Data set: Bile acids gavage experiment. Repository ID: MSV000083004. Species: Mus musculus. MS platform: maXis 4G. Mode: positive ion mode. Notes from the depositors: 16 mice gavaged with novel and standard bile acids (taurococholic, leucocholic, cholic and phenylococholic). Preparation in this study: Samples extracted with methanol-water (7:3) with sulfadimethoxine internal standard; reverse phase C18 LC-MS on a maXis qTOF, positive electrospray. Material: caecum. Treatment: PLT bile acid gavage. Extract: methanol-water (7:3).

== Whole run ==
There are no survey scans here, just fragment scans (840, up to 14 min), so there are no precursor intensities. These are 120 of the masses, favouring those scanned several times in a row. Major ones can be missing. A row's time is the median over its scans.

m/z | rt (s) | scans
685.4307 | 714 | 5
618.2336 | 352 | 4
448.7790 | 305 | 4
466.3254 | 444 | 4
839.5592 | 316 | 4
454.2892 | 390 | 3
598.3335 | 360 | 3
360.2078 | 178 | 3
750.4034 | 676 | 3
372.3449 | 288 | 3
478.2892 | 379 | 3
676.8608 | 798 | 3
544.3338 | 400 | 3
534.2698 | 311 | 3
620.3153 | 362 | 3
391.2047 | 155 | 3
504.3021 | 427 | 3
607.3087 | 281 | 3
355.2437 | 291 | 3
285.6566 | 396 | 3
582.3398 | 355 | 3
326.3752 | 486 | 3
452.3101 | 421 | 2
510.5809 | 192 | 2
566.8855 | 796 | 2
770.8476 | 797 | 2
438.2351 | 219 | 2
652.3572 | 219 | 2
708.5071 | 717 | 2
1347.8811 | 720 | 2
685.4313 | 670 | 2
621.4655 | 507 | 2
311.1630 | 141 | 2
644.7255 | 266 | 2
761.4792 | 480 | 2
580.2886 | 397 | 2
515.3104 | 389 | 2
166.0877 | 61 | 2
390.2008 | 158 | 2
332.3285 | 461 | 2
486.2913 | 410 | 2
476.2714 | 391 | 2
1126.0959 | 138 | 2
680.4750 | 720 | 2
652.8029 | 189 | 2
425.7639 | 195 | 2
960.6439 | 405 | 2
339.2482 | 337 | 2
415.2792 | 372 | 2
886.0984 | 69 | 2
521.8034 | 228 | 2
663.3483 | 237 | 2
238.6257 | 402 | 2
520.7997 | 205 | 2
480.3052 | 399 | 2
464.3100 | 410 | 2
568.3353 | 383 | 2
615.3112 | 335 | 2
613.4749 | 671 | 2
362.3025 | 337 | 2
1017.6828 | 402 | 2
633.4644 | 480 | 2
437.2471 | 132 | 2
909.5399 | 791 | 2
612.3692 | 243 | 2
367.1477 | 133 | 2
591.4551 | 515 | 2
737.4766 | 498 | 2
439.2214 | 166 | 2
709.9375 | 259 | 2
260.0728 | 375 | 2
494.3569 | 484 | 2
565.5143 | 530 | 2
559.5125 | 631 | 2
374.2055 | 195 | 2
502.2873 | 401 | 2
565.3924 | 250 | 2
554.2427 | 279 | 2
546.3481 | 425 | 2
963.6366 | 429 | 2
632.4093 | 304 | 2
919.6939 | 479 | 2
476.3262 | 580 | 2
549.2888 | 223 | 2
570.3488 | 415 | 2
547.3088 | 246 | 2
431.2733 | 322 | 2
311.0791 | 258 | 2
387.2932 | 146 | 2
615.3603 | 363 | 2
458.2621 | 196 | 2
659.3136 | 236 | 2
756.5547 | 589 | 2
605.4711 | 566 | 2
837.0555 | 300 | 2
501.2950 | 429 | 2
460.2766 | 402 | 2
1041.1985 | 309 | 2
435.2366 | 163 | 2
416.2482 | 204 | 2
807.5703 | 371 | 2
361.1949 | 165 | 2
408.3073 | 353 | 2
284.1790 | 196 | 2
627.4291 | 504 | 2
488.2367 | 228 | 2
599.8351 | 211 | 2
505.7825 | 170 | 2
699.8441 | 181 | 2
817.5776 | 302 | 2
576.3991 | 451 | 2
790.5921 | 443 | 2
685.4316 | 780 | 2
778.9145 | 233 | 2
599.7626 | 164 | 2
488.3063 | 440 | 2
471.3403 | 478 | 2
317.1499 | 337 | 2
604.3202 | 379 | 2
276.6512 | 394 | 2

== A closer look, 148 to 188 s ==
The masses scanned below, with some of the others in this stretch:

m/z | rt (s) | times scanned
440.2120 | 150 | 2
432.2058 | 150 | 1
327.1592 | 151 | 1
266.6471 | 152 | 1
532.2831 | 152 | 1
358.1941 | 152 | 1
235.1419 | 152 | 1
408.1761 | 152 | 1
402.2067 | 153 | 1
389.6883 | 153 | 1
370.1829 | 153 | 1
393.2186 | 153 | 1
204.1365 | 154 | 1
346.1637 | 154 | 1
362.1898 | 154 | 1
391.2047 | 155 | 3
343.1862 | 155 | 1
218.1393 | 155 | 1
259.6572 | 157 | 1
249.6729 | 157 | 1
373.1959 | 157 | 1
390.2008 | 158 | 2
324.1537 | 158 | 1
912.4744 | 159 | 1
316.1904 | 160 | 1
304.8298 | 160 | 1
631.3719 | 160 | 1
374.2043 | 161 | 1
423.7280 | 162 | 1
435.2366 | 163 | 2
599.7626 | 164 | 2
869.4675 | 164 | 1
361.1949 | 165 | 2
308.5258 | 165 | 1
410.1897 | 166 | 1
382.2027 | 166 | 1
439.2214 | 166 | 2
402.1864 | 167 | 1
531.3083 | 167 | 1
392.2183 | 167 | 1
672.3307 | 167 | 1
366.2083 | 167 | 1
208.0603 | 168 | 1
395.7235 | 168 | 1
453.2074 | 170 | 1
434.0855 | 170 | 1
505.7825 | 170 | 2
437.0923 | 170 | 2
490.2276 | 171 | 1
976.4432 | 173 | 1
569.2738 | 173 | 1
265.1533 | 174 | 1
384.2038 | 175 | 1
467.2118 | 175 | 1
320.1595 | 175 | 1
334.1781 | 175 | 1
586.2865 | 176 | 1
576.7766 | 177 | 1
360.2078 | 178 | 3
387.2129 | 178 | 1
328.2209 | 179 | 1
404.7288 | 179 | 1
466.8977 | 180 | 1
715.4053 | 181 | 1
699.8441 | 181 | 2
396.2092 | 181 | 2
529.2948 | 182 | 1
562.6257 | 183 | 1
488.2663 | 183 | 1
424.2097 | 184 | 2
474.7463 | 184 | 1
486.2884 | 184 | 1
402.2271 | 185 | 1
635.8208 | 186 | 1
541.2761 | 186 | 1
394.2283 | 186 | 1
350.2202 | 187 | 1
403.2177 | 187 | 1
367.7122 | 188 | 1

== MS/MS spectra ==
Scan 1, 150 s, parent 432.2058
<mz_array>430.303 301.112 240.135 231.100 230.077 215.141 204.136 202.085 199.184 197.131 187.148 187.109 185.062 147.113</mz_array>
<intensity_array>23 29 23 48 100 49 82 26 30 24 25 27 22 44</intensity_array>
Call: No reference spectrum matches. No confident formula. Fragments with one fitting formula: 147.113 C6H15N2O2+.

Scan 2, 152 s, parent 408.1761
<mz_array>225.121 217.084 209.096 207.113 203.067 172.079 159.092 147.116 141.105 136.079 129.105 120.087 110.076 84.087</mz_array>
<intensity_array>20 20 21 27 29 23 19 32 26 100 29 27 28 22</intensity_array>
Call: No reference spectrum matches. No confident formula. Fragments with one fitting formula: 159.092 C10H11N2+.

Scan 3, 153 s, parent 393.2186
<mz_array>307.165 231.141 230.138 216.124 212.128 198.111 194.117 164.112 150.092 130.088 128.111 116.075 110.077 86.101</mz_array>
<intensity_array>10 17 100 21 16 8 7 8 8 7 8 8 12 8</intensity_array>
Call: Ion C17H33N2O8+, likely [M+H]+ of C17H32N2O8; structure open. (p = 0.82). Likely class: Carboxylic acids and derivatives. This scan alone may not settle the call.
Fragment ions: m/z 150.092 C9H12NO+ | m/z 194.117 C11H16NO2+ | m/z 212.128 C11H18NO3+ | m/z 216.124 C10H18NO4+ | m/z 230.138 C11H20NO4+ | m/z 307.165 C16H23N2O4+

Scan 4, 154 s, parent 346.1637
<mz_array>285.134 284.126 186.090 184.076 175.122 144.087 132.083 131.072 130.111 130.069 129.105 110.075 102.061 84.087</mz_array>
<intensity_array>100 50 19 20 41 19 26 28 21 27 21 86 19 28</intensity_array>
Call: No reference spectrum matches. No confident formula.

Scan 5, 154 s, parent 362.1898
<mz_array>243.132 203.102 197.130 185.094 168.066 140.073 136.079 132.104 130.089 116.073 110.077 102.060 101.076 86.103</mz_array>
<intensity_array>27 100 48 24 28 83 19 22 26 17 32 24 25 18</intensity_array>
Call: Composition C15H28N3O7+; not identified further. This scan alone may not settle the call.

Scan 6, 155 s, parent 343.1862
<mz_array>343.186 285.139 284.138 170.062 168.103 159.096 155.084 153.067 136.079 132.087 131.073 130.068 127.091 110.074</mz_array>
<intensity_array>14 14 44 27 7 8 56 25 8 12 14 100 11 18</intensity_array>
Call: Tentative composition C17H23N6O2+. This scan alone may not settle the call. Some main peaks are unassigned, so the spectrum may be mixed.

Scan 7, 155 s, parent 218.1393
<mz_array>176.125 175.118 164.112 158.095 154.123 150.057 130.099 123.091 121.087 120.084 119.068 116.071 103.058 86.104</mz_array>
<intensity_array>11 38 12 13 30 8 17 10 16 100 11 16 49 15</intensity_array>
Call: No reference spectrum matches. No confident formula. Fragments with one fitting formula: 154.123 C9H16NO+, 123.091 C7H11N2+, 116.071 C5H10NO2+.

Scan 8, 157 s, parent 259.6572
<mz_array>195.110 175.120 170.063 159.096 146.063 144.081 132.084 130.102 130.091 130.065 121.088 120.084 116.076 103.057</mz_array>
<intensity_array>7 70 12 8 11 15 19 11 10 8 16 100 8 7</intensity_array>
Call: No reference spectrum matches. No confident formula.

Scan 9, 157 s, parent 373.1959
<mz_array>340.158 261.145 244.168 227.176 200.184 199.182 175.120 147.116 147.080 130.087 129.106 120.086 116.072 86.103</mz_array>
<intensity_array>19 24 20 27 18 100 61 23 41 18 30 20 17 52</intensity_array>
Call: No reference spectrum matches. No confident formula. Fragments with one fitting formula: 130.087 C6H12NO2+.

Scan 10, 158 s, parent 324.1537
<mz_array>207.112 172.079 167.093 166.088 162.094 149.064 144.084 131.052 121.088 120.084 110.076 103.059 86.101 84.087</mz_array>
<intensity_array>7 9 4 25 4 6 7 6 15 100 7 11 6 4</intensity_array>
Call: Tentative composition C15H22N3O5+. This scan alone may not settle the call. Some main peaks are unassigned, so the spectrum may be mixed.

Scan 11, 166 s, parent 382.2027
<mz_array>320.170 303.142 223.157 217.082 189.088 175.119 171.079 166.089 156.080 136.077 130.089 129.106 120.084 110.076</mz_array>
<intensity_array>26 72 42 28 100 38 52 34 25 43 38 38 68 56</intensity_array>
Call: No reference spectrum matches. No confident formula. Fragments with one fitting formula: 156.080 C11H10N+.

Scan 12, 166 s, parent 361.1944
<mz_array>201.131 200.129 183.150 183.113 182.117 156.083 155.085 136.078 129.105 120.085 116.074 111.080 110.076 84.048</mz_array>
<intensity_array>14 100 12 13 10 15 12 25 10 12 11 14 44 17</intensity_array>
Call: Composition C16H29N2O7+; not identified further. This scan alone may not settle the call.

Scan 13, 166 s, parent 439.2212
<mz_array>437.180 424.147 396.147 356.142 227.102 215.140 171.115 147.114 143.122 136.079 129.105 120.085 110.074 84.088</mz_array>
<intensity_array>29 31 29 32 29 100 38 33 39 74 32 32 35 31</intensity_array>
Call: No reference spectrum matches. No confident formula.

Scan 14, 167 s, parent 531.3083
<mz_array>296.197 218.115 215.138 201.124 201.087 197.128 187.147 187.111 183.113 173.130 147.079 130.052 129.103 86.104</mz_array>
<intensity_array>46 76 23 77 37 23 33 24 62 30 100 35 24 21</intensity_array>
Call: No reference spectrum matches. No confident formula. Fragments with one fitting formula: 129.103 C6H13N2O+.

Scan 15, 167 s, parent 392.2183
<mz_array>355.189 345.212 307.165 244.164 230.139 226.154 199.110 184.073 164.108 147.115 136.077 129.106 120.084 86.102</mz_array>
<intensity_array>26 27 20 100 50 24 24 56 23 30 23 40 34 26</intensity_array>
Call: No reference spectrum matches. No confident formula. Fragments with one fitting formula: 164.108 C10H14NO+, 136.077 C8H10NO+.

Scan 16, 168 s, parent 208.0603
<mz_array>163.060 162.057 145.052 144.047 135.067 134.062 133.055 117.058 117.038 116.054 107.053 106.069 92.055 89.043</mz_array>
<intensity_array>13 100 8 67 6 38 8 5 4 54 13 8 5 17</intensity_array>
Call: Tentative composition C11H6N5+. Possibly formed in the source. Some main peaks are unassigned, so the spectrum may be mixed.

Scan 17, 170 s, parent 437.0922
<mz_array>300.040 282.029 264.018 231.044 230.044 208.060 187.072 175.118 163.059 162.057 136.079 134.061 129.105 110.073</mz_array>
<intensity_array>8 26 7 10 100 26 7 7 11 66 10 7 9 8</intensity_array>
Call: Composition C20H18N2NaO8+; not identified further. (p = 0.94).
Fragment ions: m/z 208.060 C10H10NO4+ | m/z 230.044 C10H9NNaO4+

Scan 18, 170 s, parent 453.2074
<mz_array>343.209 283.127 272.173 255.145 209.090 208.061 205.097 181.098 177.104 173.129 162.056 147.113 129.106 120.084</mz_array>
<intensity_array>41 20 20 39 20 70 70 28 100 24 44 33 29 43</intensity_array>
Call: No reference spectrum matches. No confident formula. Precursor loses C12H20O10 to 129.106. Fragments with one fitting formula: 173.129 C8H17N2O2+, 147.113 C6H15N2O2+.

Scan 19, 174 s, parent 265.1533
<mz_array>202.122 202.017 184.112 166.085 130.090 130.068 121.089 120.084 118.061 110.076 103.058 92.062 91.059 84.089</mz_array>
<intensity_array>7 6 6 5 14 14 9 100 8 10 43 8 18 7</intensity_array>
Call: Ion C14H21N2O3+, likely [M+H]+ of C14H20N2O3; structure open. Some main peaks are unassigned, so the spectrum may be mixed.

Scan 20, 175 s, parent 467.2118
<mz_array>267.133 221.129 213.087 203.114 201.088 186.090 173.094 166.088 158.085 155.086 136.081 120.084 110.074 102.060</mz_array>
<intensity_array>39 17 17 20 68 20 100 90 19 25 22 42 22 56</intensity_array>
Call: Tentative composition C21H31N4O8+. This scan alone may not settle the call.

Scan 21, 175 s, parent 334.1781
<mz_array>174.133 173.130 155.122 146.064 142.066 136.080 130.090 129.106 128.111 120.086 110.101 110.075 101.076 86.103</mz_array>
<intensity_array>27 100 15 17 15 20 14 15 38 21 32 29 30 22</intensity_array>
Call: Tentative composition C14H28N3O4S+. This scan alone may not settle the call.

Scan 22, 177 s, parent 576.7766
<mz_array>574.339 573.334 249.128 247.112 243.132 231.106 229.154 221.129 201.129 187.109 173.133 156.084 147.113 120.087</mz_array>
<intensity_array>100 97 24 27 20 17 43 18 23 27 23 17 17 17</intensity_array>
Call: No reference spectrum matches. No confident formula. Fragments with one fitting formula: 173.133 C13H17+, 147.113 C6H15N2O2+.

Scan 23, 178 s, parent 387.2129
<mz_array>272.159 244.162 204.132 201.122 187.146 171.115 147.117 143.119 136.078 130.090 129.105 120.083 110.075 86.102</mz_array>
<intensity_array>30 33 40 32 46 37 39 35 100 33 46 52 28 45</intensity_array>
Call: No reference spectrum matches. No confident formula. Fragments with one fitting formula: 147.117 C11H15+, 143.119 C7H15N2O+.

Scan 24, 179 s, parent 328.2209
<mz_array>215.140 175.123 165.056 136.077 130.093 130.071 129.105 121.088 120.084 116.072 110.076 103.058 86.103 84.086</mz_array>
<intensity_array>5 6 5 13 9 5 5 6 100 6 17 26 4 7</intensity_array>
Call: Tentative composition C16H30N3O4+. Some main peaks are unassigned, so the spectrum may be mixed.

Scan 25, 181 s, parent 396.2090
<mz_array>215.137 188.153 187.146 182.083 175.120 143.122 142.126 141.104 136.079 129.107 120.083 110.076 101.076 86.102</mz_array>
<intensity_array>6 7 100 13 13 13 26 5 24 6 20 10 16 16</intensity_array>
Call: Tentative composition C19H30N3O6+. This scan alone may not settle the call.

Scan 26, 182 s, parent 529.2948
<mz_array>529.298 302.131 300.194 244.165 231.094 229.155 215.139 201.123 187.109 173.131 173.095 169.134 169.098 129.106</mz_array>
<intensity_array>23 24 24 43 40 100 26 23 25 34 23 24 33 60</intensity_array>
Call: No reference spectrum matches. No confident formula. Fragments with one fitting formula: 169.134 C9H17N2O+.

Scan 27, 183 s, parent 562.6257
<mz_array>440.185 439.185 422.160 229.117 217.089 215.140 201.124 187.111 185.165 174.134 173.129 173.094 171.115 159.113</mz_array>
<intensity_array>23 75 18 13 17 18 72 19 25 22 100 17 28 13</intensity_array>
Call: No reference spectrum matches. No confident formula. Fragments with one fitting formula: 173.129 C8H17N2O2+, 159.113 C7H15N2O2+.

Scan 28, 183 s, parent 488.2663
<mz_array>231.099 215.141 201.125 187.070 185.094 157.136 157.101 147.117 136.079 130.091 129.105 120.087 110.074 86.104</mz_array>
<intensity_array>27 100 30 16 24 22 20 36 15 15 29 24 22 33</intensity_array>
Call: Tentative composition C21H38N5O8+. This scan alone may not settle the call.

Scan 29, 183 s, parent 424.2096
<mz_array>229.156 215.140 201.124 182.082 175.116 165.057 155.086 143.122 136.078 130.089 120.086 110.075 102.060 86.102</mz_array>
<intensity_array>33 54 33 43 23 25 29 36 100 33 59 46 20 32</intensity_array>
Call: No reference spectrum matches. No confident formula. Fragments with one fitting formula: 155.086 C12H11+.

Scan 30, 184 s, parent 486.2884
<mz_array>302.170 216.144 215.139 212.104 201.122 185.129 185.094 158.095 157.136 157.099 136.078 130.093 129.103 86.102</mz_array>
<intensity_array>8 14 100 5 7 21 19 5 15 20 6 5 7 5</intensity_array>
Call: Ion C22H40N5O7+, likely [M+H]+ of C22H39N5O7; structure open. (p = 0.82). Likely class: Polypeptides. This scan alone may not settle the call.
Fragment ions: m/z 129.103 C6H13N2O+ | m/z 185.094 C11H11N3+• | m/z 185.129 C9H17N2O2+ | m/z 212.104 C9H14N3O3+ | m/z 215.139 C10H19N2O3+ | m/z 302.170 C13H24N3O5+

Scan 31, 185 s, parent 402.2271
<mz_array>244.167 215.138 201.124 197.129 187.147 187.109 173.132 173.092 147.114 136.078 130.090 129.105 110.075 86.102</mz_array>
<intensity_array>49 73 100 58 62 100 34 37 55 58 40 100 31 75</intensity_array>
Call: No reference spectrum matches. No confident formula. Fragments with one fitting formula: 173.132 C13H17+, 173.092 C7H13N2O3+.

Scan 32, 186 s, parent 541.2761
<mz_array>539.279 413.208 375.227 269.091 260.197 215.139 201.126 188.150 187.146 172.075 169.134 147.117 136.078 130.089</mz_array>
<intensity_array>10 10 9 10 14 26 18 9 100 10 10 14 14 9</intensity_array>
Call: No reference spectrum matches. No confident formula. Fragments with one fitting formula: 169.134 C9H17N2O+, 147.117 C11H15+.

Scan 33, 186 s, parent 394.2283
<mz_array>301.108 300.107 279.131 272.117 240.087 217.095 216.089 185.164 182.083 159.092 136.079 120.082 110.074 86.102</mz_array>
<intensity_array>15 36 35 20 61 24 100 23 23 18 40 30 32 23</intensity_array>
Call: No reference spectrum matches. No confident formula. Fragments with one fitting formula: 159.092 C10H11N2+.

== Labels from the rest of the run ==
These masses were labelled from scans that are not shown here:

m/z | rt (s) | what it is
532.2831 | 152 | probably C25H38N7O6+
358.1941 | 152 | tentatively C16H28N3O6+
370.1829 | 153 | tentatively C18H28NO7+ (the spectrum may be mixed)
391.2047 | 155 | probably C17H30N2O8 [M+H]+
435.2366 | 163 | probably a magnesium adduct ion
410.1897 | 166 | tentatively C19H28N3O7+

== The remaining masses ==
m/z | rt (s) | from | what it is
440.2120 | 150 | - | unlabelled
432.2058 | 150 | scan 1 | unlabelled
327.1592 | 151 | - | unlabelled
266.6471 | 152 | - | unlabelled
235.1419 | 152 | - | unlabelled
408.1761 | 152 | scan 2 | unlabelled
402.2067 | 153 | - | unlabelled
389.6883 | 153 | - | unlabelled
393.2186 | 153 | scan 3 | probably C17H32N2O8 [M+H]+
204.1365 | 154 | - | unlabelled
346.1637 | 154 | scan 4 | unlabelled
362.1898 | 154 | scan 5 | probably C15H28N3O7+
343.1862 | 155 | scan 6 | tentatively C17H23N6O2+ (the spectrum may be mixed)
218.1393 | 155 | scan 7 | unlabelled
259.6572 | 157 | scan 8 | unlabelled
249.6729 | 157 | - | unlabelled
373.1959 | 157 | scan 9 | unlabelled
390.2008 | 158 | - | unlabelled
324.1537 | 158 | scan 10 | tentatively C15H22N3O5+ (the spectrum may be mixed)
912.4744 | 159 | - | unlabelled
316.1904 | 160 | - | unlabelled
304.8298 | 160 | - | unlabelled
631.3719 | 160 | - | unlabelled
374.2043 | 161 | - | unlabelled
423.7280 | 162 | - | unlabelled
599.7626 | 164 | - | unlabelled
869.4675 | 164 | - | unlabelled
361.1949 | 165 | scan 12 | probably C16H29N2O7+
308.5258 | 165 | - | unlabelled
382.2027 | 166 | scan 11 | unlabelled
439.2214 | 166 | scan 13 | unlabelled
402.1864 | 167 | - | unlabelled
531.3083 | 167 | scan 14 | unlabelled
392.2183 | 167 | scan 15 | unlabelled
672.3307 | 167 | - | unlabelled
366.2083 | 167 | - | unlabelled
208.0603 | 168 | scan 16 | tentatively C11H6N5+ (the spectrum may be mixed)
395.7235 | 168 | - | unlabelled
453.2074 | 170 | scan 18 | unlabelled
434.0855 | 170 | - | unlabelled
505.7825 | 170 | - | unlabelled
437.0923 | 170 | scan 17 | C20H18N2NaO8+
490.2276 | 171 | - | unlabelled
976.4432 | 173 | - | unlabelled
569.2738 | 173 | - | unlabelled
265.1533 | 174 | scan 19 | probably C14H20N2O3 [M+H]+ (the spectrum may be mixed)
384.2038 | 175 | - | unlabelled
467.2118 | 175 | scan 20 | tentatively C21H31N4O8+
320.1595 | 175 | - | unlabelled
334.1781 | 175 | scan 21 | tentatively C14H28N3O4S+
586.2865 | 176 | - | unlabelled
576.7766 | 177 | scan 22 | unlabelled
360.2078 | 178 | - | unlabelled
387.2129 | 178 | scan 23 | unlabelled
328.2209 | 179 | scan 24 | tentatively C16H30N3O4+ (the spectrum may be mixed)
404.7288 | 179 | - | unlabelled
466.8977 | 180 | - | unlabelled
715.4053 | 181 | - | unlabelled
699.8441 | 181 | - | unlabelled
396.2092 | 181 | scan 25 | tentatively C19H30N3O6+
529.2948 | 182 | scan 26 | unlabelled
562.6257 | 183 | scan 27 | unlabelled
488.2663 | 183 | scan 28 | tentatively C21H38N5O8+
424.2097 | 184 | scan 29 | unlabelled
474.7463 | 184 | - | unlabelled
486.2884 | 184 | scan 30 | probably C22H39N5O7 [M+H]+
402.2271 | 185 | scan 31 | unlabelled
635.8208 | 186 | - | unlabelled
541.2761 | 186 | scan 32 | unlabelled
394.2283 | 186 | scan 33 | unlabelled
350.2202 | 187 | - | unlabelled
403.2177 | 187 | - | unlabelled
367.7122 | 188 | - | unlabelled